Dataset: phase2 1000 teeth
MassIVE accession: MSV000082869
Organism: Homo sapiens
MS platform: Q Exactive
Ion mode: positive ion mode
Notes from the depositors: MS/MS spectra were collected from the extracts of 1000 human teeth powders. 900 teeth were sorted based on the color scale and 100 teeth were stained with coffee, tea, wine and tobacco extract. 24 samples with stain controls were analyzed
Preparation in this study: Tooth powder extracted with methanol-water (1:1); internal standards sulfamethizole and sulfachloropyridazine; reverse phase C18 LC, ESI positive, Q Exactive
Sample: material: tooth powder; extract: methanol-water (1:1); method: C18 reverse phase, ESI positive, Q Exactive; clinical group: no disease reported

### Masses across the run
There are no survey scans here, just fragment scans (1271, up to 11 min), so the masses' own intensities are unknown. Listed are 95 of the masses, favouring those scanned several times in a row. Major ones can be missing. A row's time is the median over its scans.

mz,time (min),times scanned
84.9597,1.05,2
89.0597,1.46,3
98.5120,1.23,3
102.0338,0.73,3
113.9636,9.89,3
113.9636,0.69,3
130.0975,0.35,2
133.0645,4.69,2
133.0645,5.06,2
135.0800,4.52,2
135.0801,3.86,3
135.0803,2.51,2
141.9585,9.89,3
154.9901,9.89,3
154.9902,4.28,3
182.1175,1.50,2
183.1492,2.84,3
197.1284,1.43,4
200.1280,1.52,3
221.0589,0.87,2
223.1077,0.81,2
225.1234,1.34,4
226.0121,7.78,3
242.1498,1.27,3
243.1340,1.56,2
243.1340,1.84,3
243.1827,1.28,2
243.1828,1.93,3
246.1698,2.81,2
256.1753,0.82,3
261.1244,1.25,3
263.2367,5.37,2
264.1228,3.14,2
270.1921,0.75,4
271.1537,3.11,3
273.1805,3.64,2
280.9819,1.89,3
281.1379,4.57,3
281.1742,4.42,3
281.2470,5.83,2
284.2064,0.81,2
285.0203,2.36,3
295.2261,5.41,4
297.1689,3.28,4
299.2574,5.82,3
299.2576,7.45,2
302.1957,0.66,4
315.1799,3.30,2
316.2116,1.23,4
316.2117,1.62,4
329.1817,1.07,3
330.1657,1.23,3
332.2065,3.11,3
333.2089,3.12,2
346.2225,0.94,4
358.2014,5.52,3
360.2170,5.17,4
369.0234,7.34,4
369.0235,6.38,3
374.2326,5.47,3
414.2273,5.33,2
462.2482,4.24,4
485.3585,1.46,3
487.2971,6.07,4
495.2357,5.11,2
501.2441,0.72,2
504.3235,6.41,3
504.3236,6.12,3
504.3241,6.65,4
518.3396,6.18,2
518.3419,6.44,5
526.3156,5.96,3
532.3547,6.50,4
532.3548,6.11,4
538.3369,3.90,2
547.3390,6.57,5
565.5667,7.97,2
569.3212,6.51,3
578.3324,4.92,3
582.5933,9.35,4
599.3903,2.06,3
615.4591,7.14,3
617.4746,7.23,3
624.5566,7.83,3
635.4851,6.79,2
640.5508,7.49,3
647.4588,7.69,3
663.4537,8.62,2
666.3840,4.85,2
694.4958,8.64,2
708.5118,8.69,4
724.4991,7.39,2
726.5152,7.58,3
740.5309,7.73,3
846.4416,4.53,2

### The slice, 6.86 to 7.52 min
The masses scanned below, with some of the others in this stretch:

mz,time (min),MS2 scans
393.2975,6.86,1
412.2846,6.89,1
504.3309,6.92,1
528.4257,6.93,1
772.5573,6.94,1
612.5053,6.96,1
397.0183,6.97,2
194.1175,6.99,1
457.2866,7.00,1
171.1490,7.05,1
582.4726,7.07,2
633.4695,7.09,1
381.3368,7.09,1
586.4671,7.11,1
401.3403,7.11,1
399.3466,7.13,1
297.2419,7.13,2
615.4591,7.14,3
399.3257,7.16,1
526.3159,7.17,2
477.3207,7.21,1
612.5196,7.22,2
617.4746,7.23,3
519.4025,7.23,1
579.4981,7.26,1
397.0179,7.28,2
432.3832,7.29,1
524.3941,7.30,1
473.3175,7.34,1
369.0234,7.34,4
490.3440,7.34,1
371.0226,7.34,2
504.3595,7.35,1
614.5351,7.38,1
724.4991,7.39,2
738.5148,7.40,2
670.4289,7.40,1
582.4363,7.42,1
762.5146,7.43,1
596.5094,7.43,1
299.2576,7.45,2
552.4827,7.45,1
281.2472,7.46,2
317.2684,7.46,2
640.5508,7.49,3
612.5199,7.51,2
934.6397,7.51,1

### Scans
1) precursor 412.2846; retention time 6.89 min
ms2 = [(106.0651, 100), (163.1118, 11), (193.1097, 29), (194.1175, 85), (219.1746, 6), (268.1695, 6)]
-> C26H38NO3+; most likely C26H37NO3 as [M+H]+. No structure assigned. (p = 0.99). Likely class: Benzene and substituted derivatives.
Annotated peaks: 106.0651 = C7H8N+; 163.1118 = C11H15O+; 193.1097 = C11H15NO2+•; 194.1175 = C11H16NO2+; 219.1746 = C15H23O+; 268.1695 = C18H22NO+

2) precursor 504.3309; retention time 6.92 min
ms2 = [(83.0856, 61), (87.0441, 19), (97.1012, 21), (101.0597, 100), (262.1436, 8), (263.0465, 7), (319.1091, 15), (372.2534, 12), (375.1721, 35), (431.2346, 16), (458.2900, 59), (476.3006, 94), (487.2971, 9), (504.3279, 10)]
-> Best ion formula, uncertain: C29H46NO6+. (p = 0.69).
Annotated peaks: 83.0856 = C6H11+; 87.0441 = C4H7O2+; 97.1012 = C7H13+; 101.0597 = C5H9O2+; 262.1436 = C15H20NO3+; 372.2534 = C23H34NO3+; 458.2900 = C27H40NO5+ (loss of C2H6O); 476.3006 = C27H42NO6+ (loss of C2H4); 504.3279 = C29H46NO6+ (precursor)

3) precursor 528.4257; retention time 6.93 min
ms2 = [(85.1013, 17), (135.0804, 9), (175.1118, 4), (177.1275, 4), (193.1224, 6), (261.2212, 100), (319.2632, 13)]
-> C30H58NO6+; most likely C30H54O6 as [M+NH4]+. No structure assigned. (p = 0.95).
Annotated peaks: 85.1013 = C6H13+; 135.0804 = C9H11O+; 175.1118 = C12H15O+; 177.1275 = C12H17O+; 193.1224 = C12H17O2+; 261.2212 = C18H29O+

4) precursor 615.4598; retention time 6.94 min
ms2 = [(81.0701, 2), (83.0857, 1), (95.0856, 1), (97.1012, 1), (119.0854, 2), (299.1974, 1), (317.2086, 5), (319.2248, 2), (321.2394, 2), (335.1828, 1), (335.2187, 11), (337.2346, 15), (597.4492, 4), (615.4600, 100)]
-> C36H64NaO6+; most likely C36H64O6 as [M+Na]+. No structure assigned. (p = 0.78).
Annotated peaks: 81.0701 = C6H9+; 83.0857 = C6H11+; 95.0856 = C7H11+; 97.1012 = C7H13+; 119.0854 = C9H11+; 299.1974 = C18H28NaO2+; 317.2086 = C18H30NaO3+; 319.2248 = C18H32NaO3+; 321.2394 = C18H34NaO3+; 335.1828 = C17H28NaO5+; 335.2187 = C18H32NaO4+; 337.2346 = C18H34NaO4+; 597.4492 = C36H62NaO5+ (loss of H2O); 615.4600 = C36H64NaO6+ (precursor)

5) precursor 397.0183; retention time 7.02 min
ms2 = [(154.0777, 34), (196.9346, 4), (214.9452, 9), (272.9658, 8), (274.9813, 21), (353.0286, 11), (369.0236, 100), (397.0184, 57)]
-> Tentative formulas, best first: C19H14BrN2O3+, score 0.19. Precursor loses CO to 369.0236, CO2 to 353.0286.

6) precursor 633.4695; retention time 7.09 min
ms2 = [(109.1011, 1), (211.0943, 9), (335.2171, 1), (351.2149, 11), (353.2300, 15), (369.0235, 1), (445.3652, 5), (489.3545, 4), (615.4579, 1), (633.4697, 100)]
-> Best ion formula, uncertain: C36H66NaO7+. (p = 0.70).
Annotated peaks: 109.1011 = C8H13+; 211.0943 = C9H16NaO4+; 353.2300 = C18H34NaO5+; 445.3652 = C27H50NaO3+; 489.3545 = C28H50NaO5+; 615.4579 = C36H64NaO6+ (loss of H2O); 633.4697 = C36H66NaO7+ (precursor)

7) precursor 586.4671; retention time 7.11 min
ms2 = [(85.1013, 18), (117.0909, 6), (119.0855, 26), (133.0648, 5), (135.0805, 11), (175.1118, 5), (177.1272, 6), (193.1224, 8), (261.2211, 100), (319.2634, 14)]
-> Best ion formula, uncertain: C33H64NO7+. (p = 0.51).
Annotated peaks: 85.1013 = C6H13+; 117.0909 = C6H13O2+; 119.0855 = C9H11+; 133.0648 = C9H9O+; 135.0805 = C9H11O+; 175.1118 = C12H15O+; 177.1272 = C12H17O+; 193.1224 = C12H17O2+; 261.2211 = C18H29O+; 319.2634 = C21H35O2+

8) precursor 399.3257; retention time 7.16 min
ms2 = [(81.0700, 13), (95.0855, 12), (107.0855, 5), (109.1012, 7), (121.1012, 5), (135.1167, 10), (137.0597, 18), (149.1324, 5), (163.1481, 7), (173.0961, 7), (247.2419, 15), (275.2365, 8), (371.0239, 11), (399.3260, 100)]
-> Ion formula C27H43O2+; adduct and structure open. (p = 1.00). Likely class: Steroids and steroid derivatives.
Annotated peaks: 81.0700 = C6H9+; 95.0855 = C7H11+; 107.0855 = C8H11+; 109.1012 = C8H13+; 121.1012 = C9H13+; 135.1167 = C10H15+; 137.0597 = C8H9O2+; 149.1324 = C11H17+; 163.1481 = C12H19+; 173.0961 = C12H13O+; 247.2419 = C18H31+; 275.2365 = C19H31O+; 399.3260 = C27H43O2+ (precursor)
Chance of each structure for C27H42O2 [M+H]+: CC(C)CCCC(C)C1CCC2C3CCC4=CC(=O)C(O)=CC4(C)C3CCC12C (0.09); Cholest-4-ene-3,6-dione, (8x,9x,14x)-, CC(C)CCCC(C)C1CCC2C3CC(=O)C4=CC(=O)CCC4(C)C3CCC12C (0.05); CC(CCCC(C)(C)O)C1CCC2C3CC=C4CC(=O)C=CC4(C)C3CCC12C (0.04); CC(C)CCCC(C)C1CCC2C3CCC45OC4C(=O)C=CC5(C)C3CCC12C (0.04); CC(C)CCCC(C)C1CCC2C3CCC4=CC(=O)CC(=O)C4(C)C3CCC12C (in silico) (0.03); other (0.75)

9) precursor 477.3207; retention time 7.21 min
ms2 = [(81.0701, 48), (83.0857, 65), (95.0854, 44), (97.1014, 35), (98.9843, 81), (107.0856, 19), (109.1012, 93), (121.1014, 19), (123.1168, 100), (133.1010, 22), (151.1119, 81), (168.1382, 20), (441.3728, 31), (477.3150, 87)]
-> By mass alone: 168.1382 C10H18NO+, 151.1119 C10H15O+, 133.1010 C10H13+, 123.1168 C9H15+, 121.1014 C9H13+, 109.1012 C8H13+, 107.0856 C8H11+, 97.1014 C7H13+, 95.0854 C7H11+, 83.0857 C6H11+, 81.0701 C6H9+.

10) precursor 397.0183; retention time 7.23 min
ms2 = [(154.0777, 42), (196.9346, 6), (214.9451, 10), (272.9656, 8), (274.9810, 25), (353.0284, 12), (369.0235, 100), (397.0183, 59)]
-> Tentative formulas, best first: C19H14BrN2O3+, score 0.22. Precursor loses CO to 369.0235, CO2 to 353.0284.

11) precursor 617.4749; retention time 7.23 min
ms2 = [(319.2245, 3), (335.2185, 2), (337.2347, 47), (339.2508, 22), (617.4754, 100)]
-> Best ion formula, uncertain: C36H66NaO6+. (p = 0.68).
Annotated peaks: 319.2245 = C18H32NaO3+; 335.2185 = C18H32NaO4+; 337.2347 = C18H34NaO4+; 339.2508 = C18H36NaO4+; 617.4754 = C36H66NaO6+ (precursor)

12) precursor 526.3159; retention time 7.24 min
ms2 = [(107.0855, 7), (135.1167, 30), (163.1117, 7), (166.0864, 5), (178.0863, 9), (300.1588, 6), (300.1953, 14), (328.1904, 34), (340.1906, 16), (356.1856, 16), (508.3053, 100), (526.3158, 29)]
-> Ion formula C31H44NO6+; adduct and structure open. (p = 0.99).
Annotated peaks: 107.0855 = C8H11+; 135.1167 = C10H15+; 163.1117 = C11H15O+; 166.0864 = C9H12NO2+; 178.0863 = C10H12NO2+; 300.1588 = C18H22NO3+; 300.1953 = C19H26NO2+; 328.1904 = C20H26NO3+; 340.1906 = C21H26NO3+; 356.1856 = C21H26NO4+; 508.3053 = C31H42NO5+ (loss of H2O); 526.3158 = C31H44NO6+ (precursor)

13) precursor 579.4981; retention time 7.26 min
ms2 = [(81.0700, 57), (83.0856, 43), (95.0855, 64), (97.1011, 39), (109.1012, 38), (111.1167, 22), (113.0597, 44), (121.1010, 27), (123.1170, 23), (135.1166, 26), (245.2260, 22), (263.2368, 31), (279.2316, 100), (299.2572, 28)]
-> C36H67O5+; most likely C36H66O5 as [M+H]+. No structure assigned. (p = 0.89). Likely class: Fatty Acyls.
Annotated peaks: 81.0700 = C6H9+; 83.0856 = C6H11+; 95.0855 = C7H11+; 97.1011 = C7H13+; 109.1012 = C8H13+; 111.1167 = C8H15+; 113.0597 = C6H9O2+; 121.1010 = C9H13+; 123.1170 = C9H15+; 135.1166 = C10H15+; 245.2260 = C18H29+; 263.2368 = C18H31O+; 279.2316 = C18H31O2+; 299.2572 = C18H35O3+
Chance of each structure for C36H66O5 [M+H]+: CCCCCCC(O)CC=CCCCCCCCC(=O)OC(CC=CCCCCCCCC(=O)O)CCCCCC (0.14); CCCCCCC(CCCCCCCCCCC(=O)O)OC(=O)CCCCCCCC=CCC1OC1CCCCC (in silico) (0.07); CCCCCC=CCC(CCCCCCCCC(=O)O)OC(CC=CCCCCC)CCCCCCCCC(=O)O (0.05); CCCCCC=CCCC(CCCCCCCC(=O)O)OC(CCC=CCCCCC)CCCCCCCC(=O)O (0.03); other (0.71)

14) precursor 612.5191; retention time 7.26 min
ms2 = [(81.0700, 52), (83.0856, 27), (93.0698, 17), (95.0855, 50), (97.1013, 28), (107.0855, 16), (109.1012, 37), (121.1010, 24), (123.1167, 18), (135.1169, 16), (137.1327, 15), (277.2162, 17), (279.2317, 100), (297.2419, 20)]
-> C36H70NO6+; most likely C36H66O6 as [M+NH4]+. No structure assigned. (p = 0.79).
Annotated peaks: 81.0700 = C6H9+; 83.0856 = C6H11+; 93.0698 = C7H9+; 95.0855 = C7H11+; 97.1013 = C7H13+; 107.0855 = C8H11+; 109.1012 = C8H13+; 121.1010 = C9H13+; 123.1167 = C9H15+; 135.1169 = C10H15+; 137.1327 = C10H17+; 277.2162 = C18H29O2+; 279.2317 = C18H31O2+; 297.2419 = C18H33O3+

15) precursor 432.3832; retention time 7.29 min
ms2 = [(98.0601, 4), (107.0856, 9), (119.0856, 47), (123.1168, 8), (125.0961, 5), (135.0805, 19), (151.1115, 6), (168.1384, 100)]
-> Ion formula C28H50NO2+; adduct and structure open. (p = 0.99).
Annotated peaks: 98.0601 = C5H8NO+; 107.0856 = C8H11+; 119.0856 = C9H11+; 123.1168 = C9H15+; 125.0961 = C8H13O+; 135.0805 = C9H11O+; 151.1115 = C10H15O+; 168.1384 = C10H18NO+

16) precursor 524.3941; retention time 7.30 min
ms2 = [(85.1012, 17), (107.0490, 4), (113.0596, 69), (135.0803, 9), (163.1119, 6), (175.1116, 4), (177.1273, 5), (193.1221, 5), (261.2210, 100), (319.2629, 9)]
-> Ion formula C30H54NO6+; adduct and structure open. (p = 0.97).
Annotated peaks: 85.1012 = C6H13+; 107.0490 = C7H7O+; 113.0596 = C6H9O2+; 135.0803 = C9H11O+; 163.1119 = C11H15O+; 175.1116 = C12H15O+; 177.1273 = C12H17O+; 193.1221 = C12H17O2+; 261.2210 = C18H29O+; 319.2629 = C21H35O2+

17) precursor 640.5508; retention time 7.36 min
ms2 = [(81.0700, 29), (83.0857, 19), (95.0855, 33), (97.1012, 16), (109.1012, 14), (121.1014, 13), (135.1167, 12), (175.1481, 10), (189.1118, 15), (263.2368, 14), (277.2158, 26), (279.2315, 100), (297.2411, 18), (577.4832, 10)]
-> C38H74NO6+; most likely C38H70O6 as [M+NH4]+. No structure assigned. (p = 0.76).
Annotated peaks: 81.0700 = C6H9+; 83.0857 = C6H11+; 95.0855 = C7H11+; 97.1012 = C7H13+; 109.1012 = C8H13+; 121.1014 = C9H13+; 135.1167 = C10H15+; 175.1481 = C13H19+; 189.1118 = C9H17O4+; 263.2368 = C18H31O+; 277.2158 = C18H29O2+; 279.2315 = C18H31O2+; 297.2411 = C18H33O3+; 577.4832 = C36H65O5+

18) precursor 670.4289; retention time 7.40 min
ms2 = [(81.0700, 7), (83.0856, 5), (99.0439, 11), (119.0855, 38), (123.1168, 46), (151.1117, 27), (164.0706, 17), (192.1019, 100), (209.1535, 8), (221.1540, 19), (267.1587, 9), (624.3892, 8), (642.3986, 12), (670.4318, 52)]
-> Tentative formulas, best first: C32H65NO11P+, score 0.57. Assuming C32H65NO11P+: fragment formulas: 642.3986 C30H61NO11P+, 624.3892 C30H59NO10P+, 267.1587 C15H23O4+, 221.1540 C14H21O2+, 209.1535 C13H21O2+, 192.1019 C11H14NO2+, 164.0706 C9H10NO2+, 151.1117 C10H15O+, 123.1168 C9H15+, 119.0855 C9H11+, 99.0439 C5H7O2+, 83.0856 C6H11+, 81.0700 C6H9+. Precursor loses C2H4 to 642.3986.

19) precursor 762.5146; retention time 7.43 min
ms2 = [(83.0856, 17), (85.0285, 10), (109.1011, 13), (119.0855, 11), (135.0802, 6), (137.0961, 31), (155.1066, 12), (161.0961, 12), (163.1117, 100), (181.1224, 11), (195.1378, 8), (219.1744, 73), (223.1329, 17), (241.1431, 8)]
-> By mass alone: 163.1117 C11H15O+, 155.1066 C9H15O2+, 137.0961 C9H13O+, 119.0855 C9H11+, 109.1011 C8H13+, 85.0285 C4H5O2+, 83.0856 C6H11+.

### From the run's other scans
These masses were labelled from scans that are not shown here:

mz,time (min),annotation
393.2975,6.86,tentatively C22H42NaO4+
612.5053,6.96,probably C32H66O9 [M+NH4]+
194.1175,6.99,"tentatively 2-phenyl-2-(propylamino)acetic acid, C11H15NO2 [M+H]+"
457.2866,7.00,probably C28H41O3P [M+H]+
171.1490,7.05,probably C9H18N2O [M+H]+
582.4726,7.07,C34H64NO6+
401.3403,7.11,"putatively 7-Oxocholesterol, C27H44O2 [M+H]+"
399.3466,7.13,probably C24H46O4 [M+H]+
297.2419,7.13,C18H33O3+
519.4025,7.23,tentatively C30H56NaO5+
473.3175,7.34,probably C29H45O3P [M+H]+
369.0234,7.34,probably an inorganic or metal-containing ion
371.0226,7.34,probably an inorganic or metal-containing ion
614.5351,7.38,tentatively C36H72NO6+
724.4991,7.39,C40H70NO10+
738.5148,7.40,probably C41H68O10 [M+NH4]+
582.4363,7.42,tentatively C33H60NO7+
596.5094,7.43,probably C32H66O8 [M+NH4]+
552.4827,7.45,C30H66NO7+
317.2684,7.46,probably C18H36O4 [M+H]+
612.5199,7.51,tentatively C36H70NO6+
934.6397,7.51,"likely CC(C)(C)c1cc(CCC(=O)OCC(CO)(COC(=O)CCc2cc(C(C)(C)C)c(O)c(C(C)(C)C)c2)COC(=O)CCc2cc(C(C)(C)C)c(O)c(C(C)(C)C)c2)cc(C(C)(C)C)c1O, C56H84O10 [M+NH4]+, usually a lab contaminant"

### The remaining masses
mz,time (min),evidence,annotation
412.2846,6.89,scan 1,probably C26H37NO3 [M+H]+
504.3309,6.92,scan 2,tentatively C29H46NO6+
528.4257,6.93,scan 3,probably C30H54O6 [M+NH4]+
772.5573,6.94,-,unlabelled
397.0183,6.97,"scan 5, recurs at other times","unlabelled (perhaps background, or a peak's tail)"
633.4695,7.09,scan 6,tentatively C36H66NaO7+
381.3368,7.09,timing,probably [M+H-H2O]+ of the molecule that gives 399.3466 (C24H46O4)
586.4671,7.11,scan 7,tentatively C33H64NO7+
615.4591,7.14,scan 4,probably C36H64O6 [M+Na]+
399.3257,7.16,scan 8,C27H43O2+
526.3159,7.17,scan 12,C31H44NO6+
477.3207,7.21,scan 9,unlabelled
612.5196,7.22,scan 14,probably C36H66O6 [M+NH4]+
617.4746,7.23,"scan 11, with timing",probably [M+Na]+ of the molecule that gives 612.5196 (C36H66O6)
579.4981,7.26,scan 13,probably C36H66O5 [M+H]+
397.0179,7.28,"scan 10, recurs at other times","unlabelled (perhaps background, or a peak's tail)"
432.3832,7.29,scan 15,C28H50NO2+
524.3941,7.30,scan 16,C30H54NO6+
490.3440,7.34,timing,probably [M+NH4]+ of the molecule that gives 473.3175 (C29H45O3P)
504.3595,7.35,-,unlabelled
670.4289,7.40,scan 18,unlabelled
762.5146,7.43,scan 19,unlabelled
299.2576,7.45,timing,probably [M+H-H2O]+ of the molecule that gives 317.2684 (C18H36O4)
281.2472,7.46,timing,probably [M+H-2H2O]+ of the molecule that gives 317.2684 (C18H36O4)
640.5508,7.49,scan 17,probably C38H70O6 [M+NH4]+

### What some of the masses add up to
- At 7.13 min, 2 masses probably come from one molecule, C24H46O4: 399.3466 [M+H]+ and 381.3368 [M+H-H2O]+.
- At 7.22 min, 2 masses probably come from one molecule, C36H66O6: 612.5196 [M+NH4]+ and 617.4746 [M+Na]+.
- At 7.34 min, 2 masses probably come from one molecule, C29H45O3P: 473.3175 [M+H]+ and 490.3440 [M+NH4]+.
- At 7.46 min, 3 masses probably come from one molecule, C18H36O4: 317.2684 [M+H]+, 299.2576 [M+H-H2O]+ and 281.2472 [M+H-2H2O]+.